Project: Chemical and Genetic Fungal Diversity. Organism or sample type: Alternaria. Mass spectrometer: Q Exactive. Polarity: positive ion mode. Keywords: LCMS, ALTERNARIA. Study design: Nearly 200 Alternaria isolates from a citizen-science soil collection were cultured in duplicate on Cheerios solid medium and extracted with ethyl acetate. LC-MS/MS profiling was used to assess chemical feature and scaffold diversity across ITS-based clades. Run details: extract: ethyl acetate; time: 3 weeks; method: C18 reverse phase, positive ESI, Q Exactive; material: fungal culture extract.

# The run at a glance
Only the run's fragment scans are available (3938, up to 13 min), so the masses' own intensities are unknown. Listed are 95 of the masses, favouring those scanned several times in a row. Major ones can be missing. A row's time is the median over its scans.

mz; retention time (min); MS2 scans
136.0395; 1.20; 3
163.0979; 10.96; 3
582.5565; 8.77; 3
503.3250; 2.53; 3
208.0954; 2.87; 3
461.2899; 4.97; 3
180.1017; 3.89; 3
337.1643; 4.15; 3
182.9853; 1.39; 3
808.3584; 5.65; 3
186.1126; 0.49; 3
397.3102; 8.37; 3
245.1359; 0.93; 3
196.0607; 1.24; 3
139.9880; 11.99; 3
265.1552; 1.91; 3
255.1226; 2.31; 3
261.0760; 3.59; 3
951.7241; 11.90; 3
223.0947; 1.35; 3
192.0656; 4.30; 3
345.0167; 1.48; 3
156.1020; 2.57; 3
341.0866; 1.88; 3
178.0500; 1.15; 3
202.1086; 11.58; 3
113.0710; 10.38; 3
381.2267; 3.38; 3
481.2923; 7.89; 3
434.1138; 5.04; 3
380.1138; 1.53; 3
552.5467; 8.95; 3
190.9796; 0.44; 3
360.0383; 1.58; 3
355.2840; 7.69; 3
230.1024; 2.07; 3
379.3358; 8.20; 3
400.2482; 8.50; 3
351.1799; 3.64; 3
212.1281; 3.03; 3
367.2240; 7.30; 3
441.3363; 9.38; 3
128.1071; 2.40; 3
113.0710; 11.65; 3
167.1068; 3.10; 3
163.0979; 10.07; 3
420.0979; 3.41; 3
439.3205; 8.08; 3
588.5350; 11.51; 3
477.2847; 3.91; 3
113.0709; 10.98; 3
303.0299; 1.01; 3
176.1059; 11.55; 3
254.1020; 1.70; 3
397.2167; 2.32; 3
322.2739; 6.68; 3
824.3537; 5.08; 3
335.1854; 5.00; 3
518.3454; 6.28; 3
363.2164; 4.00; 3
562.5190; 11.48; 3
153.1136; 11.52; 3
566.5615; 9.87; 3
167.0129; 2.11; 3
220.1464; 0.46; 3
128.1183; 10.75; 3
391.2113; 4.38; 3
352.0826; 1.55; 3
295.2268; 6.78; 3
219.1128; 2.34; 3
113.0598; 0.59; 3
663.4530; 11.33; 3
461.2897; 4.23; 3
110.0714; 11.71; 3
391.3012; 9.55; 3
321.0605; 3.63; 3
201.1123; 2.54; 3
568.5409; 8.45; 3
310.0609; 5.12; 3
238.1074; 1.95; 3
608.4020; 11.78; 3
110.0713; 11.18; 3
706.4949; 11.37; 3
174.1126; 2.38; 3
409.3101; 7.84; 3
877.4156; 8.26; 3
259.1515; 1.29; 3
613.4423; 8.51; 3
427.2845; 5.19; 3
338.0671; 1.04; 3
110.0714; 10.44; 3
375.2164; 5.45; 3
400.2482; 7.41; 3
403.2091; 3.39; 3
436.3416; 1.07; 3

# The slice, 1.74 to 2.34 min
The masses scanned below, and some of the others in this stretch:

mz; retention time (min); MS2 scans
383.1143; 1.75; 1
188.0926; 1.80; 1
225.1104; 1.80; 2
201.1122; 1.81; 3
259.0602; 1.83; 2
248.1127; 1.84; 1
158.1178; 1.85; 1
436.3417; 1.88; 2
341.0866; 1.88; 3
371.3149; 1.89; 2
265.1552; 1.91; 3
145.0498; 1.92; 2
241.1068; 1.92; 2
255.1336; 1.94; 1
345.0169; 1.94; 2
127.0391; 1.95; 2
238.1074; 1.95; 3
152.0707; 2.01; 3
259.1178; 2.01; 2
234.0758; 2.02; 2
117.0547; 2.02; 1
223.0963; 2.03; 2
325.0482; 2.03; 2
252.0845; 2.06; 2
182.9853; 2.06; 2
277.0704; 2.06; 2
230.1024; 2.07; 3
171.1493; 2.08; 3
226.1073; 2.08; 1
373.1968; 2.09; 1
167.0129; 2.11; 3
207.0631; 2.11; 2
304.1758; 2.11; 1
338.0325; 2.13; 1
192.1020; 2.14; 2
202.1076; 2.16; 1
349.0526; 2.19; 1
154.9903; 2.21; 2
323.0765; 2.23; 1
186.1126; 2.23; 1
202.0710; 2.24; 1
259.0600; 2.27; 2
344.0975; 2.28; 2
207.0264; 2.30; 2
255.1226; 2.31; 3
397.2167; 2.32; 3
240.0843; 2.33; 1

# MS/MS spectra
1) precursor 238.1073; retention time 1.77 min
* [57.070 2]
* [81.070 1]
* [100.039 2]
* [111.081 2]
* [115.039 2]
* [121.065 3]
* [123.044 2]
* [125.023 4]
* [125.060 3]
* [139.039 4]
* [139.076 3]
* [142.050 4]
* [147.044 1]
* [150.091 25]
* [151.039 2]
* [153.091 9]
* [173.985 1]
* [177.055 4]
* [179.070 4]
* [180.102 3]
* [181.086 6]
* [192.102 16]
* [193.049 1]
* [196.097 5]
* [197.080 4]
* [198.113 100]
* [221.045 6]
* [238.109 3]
C12H16NO4+; most likely C12H15NO4 as [M+H]+. No structure assigned. Estimated probability 0.98. Likely class: Carboxylic acids and derivatives.
Peak assignments:
- m/z 125.023 C6H5O3+
- m/z 150.091 C9H12NO+ (loss of C3H4O3)
- m/z 153.091 C9H13O2+ (loss of C3H3NO2)
- m/z 177.055 C10H9O3+ (loss of C2H7NO)
- m/z 181.086 C10H13O3+ (loss of C2H3NO)
- m/z 192.102 C11H14NO2+ (loss of CH2O2)
- m/z 196.097 C10H14NO3+ (loss of C2H2O)
- m/z 238.109 C12H16NO4+ (precursor)

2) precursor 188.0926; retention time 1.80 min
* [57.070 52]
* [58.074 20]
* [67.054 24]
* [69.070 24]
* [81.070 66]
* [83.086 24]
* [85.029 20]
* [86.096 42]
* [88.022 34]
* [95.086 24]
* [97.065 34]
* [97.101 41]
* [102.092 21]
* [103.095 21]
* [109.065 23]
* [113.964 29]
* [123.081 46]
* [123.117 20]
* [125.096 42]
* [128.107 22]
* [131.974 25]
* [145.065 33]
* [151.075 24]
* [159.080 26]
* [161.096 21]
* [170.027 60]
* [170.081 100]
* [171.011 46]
The ion is C8H14NO4+. Estimated probability 0.93.
Peak assignments:
- m/z 57.070 C4H9+
- m/z 67.054 C5H7+
- m/z 69.070 C5H9+
- m/z 81.070 C6H9+
- m/z 83.086 C6H11+
- m/z 85.029 C4H5O2+
- m/z 86.096 C5H12N+
- m/z 95.086 C7H11+ (loss of CH3NO4)
- m/z 97.065 C6H9O+ (loss of C2H5NO3)
- m/z 97.101 C7H13+ (loss of CHNO4)
- m/z 102.092 C5H12NO+ (loss of C3H2O3)
- m/z 109.065 C7H9O+ (loss of CH5NO3)
- m/z 170.081 C8H12NO3+ (loss of H2O)

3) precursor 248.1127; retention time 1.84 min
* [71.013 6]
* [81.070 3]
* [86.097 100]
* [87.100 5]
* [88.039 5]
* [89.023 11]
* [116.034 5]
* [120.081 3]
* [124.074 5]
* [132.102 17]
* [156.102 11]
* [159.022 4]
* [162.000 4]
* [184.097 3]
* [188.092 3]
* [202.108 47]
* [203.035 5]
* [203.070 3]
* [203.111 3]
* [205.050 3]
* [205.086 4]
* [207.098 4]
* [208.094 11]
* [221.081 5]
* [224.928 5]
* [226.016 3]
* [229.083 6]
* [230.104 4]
C10H18NO6+; most likely C10H17NO6 as [M+H]+. No structure assigned. Estimated probability 0.98. Likely class: Carboxylic acids and derivatives.
Peak assignments:
- m/z 71.013 C3H3O2+
- m/z 86.097 C5H12N+
- m/z 88.039 C3H6NO2+
- m/z 89.023 C3H5O3+
- m/z 116.034 C4H6NO3+
- m/z 132.102 C6H14NO2+
- m/z 156.102 C8H14NO2+ (loss of C2H4O4)
- m/z 202.108 C9H16NO4+ (loss of CH2O2)

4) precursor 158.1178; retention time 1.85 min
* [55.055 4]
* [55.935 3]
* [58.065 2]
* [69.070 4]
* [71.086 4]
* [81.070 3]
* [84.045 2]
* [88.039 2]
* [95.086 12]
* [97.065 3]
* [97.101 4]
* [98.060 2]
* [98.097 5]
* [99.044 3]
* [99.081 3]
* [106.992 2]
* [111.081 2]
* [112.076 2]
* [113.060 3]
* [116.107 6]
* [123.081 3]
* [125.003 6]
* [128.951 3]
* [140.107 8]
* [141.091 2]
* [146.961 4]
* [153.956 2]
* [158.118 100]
The ion is C8H16NO2+. Estimated probability 0.92.
Peak assignments:
- m/z 55.055 C4H7+
- m/z 58.065 C3H8N+
- m/z 69.070 C5H9+ (loss of C3H7NO2)
- m/z 71.086 C5H11+ (loss of C3H5NO2)
- m/z 81.070 C6H9+ (loss of C2H7NO2)
- m/z 84.045 C4H6NO+ (loss of C4H10O)
- m/z 88.039 C3H6NO2+ (loss of C5H10)
- m/z 95.086 C7H11+ (loss of CH5NO2)
- m/z 97.065 C6H9O+ (loss of C2H7NO)
- m/z 97.101 C7H13+ (loss of CH3NO2)
- m/z 98.060 C5H8NO+ (loss of C3H8O)
- m/z 98.097 C6H12N+ (loss of C2H4O2)
- m/z 99.044 C5H7O2+ (loss of C3H9N)
- m/z 99.081 C6H11O+ (loss of C2H5NO)
- m/z 111.081 C7H11O+ (loss of CH5NO)
- m/z 112.076 C6H10NO+ (loss of C2H6O)
- m/z 113.060 C6H9O2+ (loss of C2H7N)
- m/z 116.107 C6H14NO+ (loss of C2H2O)
- m/z 123.081 C8H11O+ (loss of H2O + NH3)
- m/z 140.107 C8H14NO+ (loss of H2O)
- m/z 141.091 C8H13O2+ (loss of NH3)
- m/z 158.118 C8H16NO2+ (precursor)

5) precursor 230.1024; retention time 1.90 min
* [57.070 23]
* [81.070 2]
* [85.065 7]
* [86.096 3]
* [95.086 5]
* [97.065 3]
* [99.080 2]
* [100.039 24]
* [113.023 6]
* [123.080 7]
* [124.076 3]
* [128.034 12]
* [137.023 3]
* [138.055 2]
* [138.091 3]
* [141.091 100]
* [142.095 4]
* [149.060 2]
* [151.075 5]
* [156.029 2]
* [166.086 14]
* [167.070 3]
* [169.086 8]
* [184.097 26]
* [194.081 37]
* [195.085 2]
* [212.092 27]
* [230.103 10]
C10H16NO5+; most likely C10H15NO5 as [M+H]+. No structure assigned. Estimated probability 0.82.
Peak assignments:
- m/z 57.070 C4H9+
- m/z 85.065 C5H9O+
- m/z 95.086 C7H11+
- m/z 100.039 C4H6NO2+
- m/z 113.023 C5H5O3+
- m/z 123.080 C8H11O+
- m/z 128.034 C5H6NO3+
- m/z 141.091 C8H13O2+ (loss of C2H3NO3)
- m/z 151.075 C9H11O2+ (loss of CH5NO3)
- m/z 166.086 C9H12NO2+ (loss of CH2O2 + H2O)
- m/z 169.086 C9H13O3+ (loss of CH3NO2)
- m/z 184.097 C9H14NO3+ (loss of CH2O2)
- m/z 194.081 C10H12NO3+ (loss of 2 H2O)
- m/z 212.092 C10H14NO4+ (loss of H2O)
- m/z 230.103 C10H16NO5+ (precursor)

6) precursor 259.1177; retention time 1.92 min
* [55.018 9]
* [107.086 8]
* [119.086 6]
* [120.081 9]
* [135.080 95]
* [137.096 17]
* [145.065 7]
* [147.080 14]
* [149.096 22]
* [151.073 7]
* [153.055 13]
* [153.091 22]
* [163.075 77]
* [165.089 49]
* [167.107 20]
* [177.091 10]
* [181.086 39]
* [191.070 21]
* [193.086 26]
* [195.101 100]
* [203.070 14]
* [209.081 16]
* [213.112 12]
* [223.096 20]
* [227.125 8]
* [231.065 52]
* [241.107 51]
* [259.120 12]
C12H19O6+; most likely C12H18O6 as [M+H]+. No structure assigned. Estimated probability 0.95.
Peak assignments:
- m/z 55.018 C3H3O+
- m/z 107.086 C8H11+
- m/z 119.086 C9H11+
- m/z 135.080 C9H11O+
- m/z 137.096 C9H13O+
- m/z 145.065 C10H9O+
- m/z 147.080 C10H11O+
- m/z 149.096 C10H13O+
- m/z 153.055 C8H9O3+
- m/z 153.091 C9H13O2+
- m/z 163.075 C10H11O2+
- m/z 167.107 C10H15O2+ (loss of C2H4O4)
- m/z 177.091 C11H13O2+
- m/z 181.086 C10H13O3+ (loss of C2H6O3)
- m/z 191.070 C11H11O3+
- m/z 193.086 C11H13O3+
- m/z 195.101 C11H15O3+ (loss of CH2O2 + H2O)
- m/z 209.081 C11H13O4+
- m/z 213.112 C11H17O4+ (loss of CH2O2)
- m/z 223.096 C12H15O4+ (loss of 2 H2O)
- m/z 241.107 C12H17O5+ (loss of H2O)
- m/z 259.120 C12H19O6+ (precursor)

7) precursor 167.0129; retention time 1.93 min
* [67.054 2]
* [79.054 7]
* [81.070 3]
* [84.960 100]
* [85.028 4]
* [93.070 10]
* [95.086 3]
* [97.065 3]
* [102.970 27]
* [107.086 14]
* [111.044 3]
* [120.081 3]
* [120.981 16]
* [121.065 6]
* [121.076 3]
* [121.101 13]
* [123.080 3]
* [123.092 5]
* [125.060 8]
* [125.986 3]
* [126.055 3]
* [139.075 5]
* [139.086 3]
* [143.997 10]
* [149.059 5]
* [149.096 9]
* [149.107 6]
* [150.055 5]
Reads as calcium adduct ion (CaC5H7N2O2+). This scan alone may not settle the call. Estimated probability 0.87.

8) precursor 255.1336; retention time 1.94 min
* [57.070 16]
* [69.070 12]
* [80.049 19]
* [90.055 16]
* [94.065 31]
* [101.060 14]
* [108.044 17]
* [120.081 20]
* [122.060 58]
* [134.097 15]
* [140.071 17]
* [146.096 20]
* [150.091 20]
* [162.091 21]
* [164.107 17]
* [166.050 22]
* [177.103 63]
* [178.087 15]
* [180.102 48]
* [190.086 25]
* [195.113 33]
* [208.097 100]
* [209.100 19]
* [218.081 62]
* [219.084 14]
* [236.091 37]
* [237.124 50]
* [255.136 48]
Best ion formula, uncertain: C12H19N2O4+. Estimated probability 0.59.
Peak assignments:
- m/z 57.070 C4H9+
- m/z 69.070 C5H9+
- m/z 80.049 C5H6N+
- m/z 90.055 C3H8NO2+
- m/z 94.065 C6H8N+
- m/z 101.060 C5H9O2+
- m/z 108.044 C6H6NO+
- m/z 120.081 C8H10N+
- m/z 122.060 C7H8NO+
- m/z 134.097 C9H12N+
- m/z 140.071 C7H10NO2+
- m/z 146.096 C10H12N+
- m/z 150.091 C9H12NO+
- m/z 162.091 C10H12NO+ (loss of C2H7NO3)
- m/z 164.107 C10H14NO+ (loss of C2H5NO3)
- m/z 166.050 C8H8NO3+ (loss of C4H11NO)
- m/z 177.103 C10H13N2O+ (loss of C2H6O3)
- m/z 178.087 C10H12NO2+ (loss of C2H7NO2)
- m/z 180.102 C10H14NO2+ (loss of C2H5NO2)
- m/z 190.086 C11H12NO2+
- m/z 195.113 C10H15N2O2+ (loss of C2H4O2)
- m/z 208.097 C11H14NO3+ (loss of CH5NO)
- m/z 237.124 C12H17N2O3+ (loss of H2O)
- m/z 255.136 C12H19N2O4+ (precursor)

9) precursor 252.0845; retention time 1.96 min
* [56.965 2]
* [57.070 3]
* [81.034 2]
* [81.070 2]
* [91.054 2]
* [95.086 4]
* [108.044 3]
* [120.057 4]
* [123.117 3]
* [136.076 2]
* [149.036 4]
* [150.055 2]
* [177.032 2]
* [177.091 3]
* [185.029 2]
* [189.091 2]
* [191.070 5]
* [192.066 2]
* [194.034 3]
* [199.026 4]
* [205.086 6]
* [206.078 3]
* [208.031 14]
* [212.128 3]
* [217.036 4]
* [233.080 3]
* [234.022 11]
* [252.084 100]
Comes out with scan 5, and together they fit one molecule, C10H15NO5, as [M+H]+ there and [M+Na]+ here. That would make the ion C10H15NNaO5+.

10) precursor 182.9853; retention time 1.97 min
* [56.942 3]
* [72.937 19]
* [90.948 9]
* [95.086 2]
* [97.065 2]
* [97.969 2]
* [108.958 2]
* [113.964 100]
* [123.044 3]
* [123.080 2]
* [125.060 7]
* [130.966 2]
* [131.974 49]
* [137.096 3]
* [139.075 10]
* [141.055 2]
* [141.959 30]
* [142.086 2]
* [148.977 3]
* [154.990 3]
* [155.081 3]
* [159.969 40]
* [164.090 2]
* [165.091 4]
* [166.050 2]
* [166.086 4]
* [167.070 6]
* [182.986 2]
Reads as inorganic or metal-containing ion. Estimated probability 0.80.

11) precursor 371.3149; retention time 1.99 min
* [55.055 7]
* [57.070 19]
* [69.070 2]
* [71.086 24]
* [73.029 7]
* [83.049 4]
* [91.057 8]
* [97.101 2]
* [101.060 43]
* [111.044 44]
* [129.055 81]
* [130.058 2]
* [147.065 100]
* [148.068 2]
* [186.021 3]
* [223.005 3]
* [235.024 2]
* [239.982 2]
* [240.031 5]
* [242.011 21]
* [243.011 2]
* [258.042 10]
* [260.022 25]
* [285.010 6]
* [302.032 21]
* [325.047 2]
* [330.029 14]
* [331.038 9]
Formula C22H42O4, ion [M+H]+. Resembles Di(2-ethylhexyl) adipate (CCCCC(CC)COC(=O)CCCCC(=O)OCC(CC)CCCC) but not peak for peak; possibly an isomer.
Peak assignments:
- m/z 55.055 C4H7+
- m/z 57.070 C4H9+
- m/z 69.070 C5H9+
- m/z 71.086 C5H11+
- m/z 101.060 C5H9O2+
- m/z 111.044 C6H7O2+
- m/z 129.055 C6H9O3+
- m/z 147.065 C6H11O4+

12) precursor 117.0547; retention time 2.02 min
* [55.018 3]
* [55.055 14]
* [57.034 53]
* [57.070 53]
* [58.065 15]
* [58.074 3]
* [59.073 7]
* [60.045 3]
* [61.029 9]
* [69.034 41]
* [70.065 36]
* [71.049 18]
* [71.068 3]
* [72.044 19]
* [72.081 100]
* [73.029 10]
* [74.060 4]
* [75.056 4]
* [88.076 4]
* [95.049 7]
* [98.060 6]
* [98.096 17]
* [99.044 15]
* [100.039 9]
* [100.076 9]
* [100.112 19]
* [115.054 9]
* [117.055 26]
Mass differences fit H2O to 99.044, CH2O2 to 71.049, C2H4O2 to 57.034. By mass alone: 99.044 C5H7O2+, 73.029 C3H5O2+, 72.044 C3H6NO+, 71.049 C4H7O+, 69.034 C4H5O+, 61.029 C2H5O2+, 57.070 C4H9+, 57.034 C3H5O+, 55.055 C4H7+. No formula scored well. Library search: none.

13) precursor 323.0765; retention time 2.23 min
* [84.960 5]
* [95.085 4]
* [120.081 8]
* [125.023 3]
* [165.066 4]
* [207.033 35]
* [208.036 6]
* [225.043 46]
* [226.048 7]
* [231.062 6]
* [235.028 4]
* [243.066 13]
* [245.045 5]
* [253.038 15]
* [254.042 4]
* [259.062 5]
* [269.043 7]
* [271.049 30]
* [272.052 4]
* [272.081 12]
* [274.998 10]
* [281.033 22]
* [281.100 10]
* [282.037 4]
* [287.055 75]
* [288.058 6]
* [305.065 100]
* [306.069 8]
C15H15O8+; most likely C15H14O8 as [M+H]+. No structure assigned. This scan alone may not settle the call. Estimated probability 0.88.
Peak assignments:
- m/z 95.085 C7H11+
- m/z 243.066 C14H11O4+ (loss of CH4O4)
- m/z 245.045 C13H9O5+ (loss of C2H6O3)
- m/z 287.055 C15H11O6+ (loss of 2 H2O)
- m/z 305.065 C15H13O7+ (loss of H2O)

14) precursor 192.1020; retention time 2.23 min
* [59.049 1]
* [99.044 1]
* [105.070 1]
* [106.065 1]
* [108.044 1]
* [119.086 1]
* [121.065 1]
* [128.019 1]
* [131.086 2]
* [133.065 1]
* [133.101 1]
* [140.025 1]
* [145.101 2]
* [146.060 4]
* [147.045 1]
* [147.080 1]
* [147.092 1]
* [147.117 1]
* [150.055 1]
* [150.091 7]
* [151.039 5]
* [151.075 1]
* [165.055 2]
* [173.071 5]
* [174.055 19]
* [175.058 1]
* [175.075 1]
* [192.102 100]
Best ion formula, uncertain: C11H14NO2+. This scan alone may not settle the call.

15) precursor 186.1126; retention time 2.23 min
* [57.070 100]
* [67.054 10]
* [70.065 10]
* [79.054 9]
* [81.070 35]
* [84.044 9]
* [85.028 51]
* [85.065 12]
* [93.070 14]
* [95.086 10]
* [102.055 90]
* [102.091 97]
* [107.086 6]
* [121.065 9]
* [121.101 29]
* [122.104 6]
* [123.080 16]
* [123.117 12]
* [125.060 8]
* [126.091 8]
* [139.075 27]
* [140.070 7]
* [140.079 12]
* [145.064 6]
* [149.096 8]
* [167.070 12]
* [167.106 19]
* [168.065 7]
C9H16NO3+; most likely C9H15NO3 as [M+H]+. No structure assigned. Estimated probability 0.82.
Peak assignments:
- m/z 57.070 C4H9+
- m/z 67.054 C5H7+
- m/z 70.065 C4H8N+
- m/z 79.054 C6H7+
- m/z 81.070 C6H9+
- m/z 84.044 C4H6NO+
- m/z 85.028 C4H5O2+
- m/z 85.065 C5H9O+
- m/z 93.070 C7H9+ (loss of C2H7NO3)
- m/z 95.086 C7H11+ (loss of C2H5NO3)
- m/z 102.055 C4H8NO2+ (loss of C5H8O)
- m/z 102.091 C5H12NO+ (loss of C4H4O2)
- m/z 107.086 C8H11+ (loss of CH5NO3)
- m/z 121.065 C8H9O+
- m/z 123.080 C8H11O+ (loss of CH5NO2)
- m/z 125.060 C7H9O2+ (loss of C2H7NO)
- m/z 126.091 C7H12NO+ (loss of C2H4O2)
- m/z 139.075 C8H11O2+ (loss of CH5NO)
- m/z 140.070 C7H10NO2+ (loss of C2H6O)
Candidates for C9H15NO3 [M+H]+, with the chance of each:
- 0.07 CC(=O)CC(=O)NC(=O)CC(C)C (in silico)
- 0.06 2-methyl-N-(3-oxobutanoyl)butanamide, CCC(C)C(=O)NC(=O)CC(C)=O
- 0.04 N-(3-oxobutanoyl)pentanamide, CCCCC(=O)NC(=O)CC(C)=O
- 0.83 something else

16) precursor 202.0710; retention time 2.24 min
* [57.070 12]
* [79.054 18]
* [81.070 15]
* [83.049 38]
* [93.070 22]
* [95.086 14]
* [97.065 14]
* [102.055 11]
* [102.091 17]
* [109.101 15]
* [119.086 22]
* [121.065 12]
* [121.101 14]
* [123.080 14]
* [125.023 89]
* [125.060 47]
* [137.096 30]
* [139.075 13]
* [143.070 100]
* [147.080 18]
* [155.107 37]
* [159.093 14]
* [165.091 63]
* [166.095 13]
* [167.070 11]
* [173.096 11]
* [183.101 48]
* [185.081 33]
Best ion formula, uncertain: C8H12NO5+. Estimated probability 0.59.
Peak assignments:
- m/z 57.070 C4H9+
- m/z 79.054 C6H7+
- m/z 81.070 C6H9+
- m/z 83.049 C5H7O+
- m/z 93.070 C7H9+
- m/z 95.086 C7H11+
- m/z 97.065 C6H9O+
- m/z 125.023 C6H5O3+ (loss of C2H7NO2)
- m/z 125.060 C7H9O2+ (loss of CH3NO3)
- m/z 143.070 C7H11O3+ (loss of CHNO2)

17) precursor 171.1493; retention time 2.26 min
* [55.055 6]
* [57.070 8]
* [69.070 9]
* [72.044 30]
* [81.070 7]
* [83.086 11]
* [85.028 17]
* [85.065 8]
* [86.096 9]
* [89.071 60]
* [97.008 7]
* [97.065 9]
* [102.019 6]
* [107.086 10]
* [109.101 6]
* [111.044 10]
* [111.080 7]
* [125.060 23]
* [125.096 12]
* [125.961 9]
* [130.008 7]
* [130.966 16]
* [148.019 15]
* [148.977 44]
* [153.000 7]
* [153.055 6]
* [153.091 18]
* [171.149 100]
C9H19N2O+; most likely C9H18N2O as [M+H]+. No structure assigned. Estimated probability 0.81.
Peak assignments:
- m/z 55.055 C4H7+
- m/z 57.070 C4H9+
- m/z 69.070 C5H9+
- m/z 72.044 C3H6NO+ (loss of C6H13N)
- m/z 81.070 C6H9+ (loss of C3H10N2O)
- m/z 83.086 C6H11+ (loss of C3H8N2O)
- m/z 85.065 C5H9O+ (loss of C4H10N2)
- m/z 86.096 C5H12N+ (loss of C4H7NO)
- m/z 89.071 C3H9N2O+ (loss of C6H10)
- m/z 97.065 C6H9O+ (loss of C3H10N2)
- m/z 107.086 C8H11+
- m/z 109.101 C8H13+ (loss of CH6N2O)
- m/z 111.080 C7H11O+ (loss of C2H8N2)
- m/z 125.096 C8H13O+ (loss of CH6N2)
- m/z 171.149 C9H19N2O+ (precursor)

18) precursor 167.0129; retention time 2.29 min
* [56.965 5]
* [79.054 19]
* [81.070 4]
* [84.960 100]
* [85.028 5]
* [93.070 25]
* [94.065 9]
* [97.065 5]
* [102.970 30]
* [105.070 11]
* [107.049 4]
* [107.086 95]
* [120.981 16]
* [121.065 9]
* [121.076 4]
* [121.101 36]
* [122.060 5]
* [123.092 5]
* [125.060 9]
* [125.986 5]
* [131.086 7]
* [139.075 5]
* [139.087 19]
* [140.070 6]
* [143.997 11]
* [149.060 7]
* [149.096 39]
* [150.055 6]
Reads as calcium adduct ion (CaC5H7N2O2+). This scan alone may not settle the call. Estimated probability 0.87.

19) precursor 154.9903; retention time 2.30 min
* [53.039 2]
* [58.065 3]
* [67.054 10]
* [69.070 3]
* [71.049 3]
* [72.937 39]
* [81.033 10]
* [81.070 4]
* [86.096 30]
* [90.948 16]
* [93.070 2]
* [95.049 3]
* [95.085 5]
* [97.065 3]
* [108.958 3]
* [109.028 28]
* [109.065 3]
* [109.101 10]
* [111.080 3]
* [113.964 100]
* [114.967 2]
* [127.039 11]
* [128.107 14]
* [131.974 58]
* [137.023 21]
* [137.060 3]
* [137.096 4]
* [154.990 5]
Reads as iron adduct ion (FeC4H7N2O+). Estimated probability 0.93.

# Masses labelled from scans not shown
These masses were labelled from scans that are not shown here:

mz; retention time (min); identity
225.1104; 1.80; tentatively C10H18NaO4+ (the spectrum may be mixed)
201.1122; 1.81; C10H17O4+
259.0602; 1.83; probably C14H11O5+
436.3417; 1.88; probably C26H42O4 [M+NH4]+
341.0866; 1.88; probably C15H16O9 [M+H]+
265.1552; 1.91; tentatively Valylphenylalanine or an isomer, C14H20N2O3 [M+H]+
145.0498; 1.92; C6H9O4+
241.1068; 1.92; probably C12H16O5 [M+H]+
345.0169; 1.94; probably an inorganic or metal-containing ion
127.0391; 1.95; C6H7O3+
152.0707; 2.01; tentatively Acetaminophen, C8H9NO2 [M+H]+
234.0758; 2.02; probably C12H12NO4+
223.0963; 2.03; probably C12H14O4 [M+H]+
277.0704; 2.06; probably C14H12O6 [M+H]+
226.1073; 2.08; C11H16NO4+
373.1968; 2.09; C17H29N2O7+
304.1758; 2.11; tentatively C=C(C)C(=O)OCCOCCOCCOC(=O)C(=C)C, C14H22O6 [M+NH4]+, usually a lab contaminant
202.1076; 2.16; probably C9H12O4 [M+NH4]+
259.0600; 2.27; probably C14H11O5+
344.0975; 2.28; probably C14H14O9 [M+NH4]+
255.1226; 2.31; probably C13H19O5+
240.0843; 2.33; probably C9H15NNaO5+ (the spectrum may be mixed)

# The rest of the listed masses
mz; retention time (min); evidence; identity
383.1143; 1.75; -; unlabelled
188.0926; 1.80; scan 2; C8H14NO4+
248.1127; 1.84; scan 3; probably C10H17NO6 [M+H]+
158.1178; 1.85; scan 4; C8H16NO2+
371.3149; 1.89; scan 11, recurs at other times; tentatively Di(2-ethylhexyl) adipate or an isomer, C22H42O4 [M+H]+, usually a lab contaminant (perhaps background, or a peak's tail)
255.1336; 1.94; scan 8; tentatively C12H19N2O4+
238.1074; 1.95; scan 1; probably C12H15NO4 [M+H]+
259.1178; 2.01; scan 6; probably C12H18O6 [M+H]+
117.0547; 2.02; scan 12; unlabelled
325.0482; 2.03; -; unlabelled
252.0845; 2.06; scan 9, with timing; probably [M+Na]+ of the molecule that gives 230.1024 (C10H15NO5)
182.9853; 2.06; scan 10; probably an inorganic or metal-containing ion
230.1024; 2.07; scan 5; probably C10H15NO5 [M+H]+
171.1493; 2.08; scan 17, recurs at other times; probably C9H18N2O [M+H]+ (perhaps background, or a peak's tail)
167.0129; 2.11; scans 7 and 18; probably a calcium adduct ion
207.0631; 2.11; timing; probably [M+Na]+ of the molecule that gives 202.1076 (C9H12O4)
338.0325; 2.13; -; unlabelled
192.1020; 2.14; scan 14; tentatively C11H14NO2+
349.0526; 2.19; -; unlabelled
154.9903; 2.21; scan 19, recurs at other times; probably an iron adduct ion (perhaps background, or a peak's tail)
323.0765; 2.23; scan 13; probably C15H14O8 [M+H]+
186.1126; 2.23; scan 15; probably C9H15NO3 [M+H]+
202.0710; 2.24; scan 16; tentatively C8H12NO5+
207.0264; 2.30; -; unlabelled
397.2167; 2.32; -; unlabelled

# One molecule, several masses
- At 2.07 min, 2 masses probably come from one molecule, C10H15NO5: 230.1024 [M+H]+ and 252.0845 [M+Na]+.
- At 2.16 min, 2 masses probably come from one molecule, C9H12O4: 202.1076 [M+NH4]+ and 207.0631 [M+Na]+.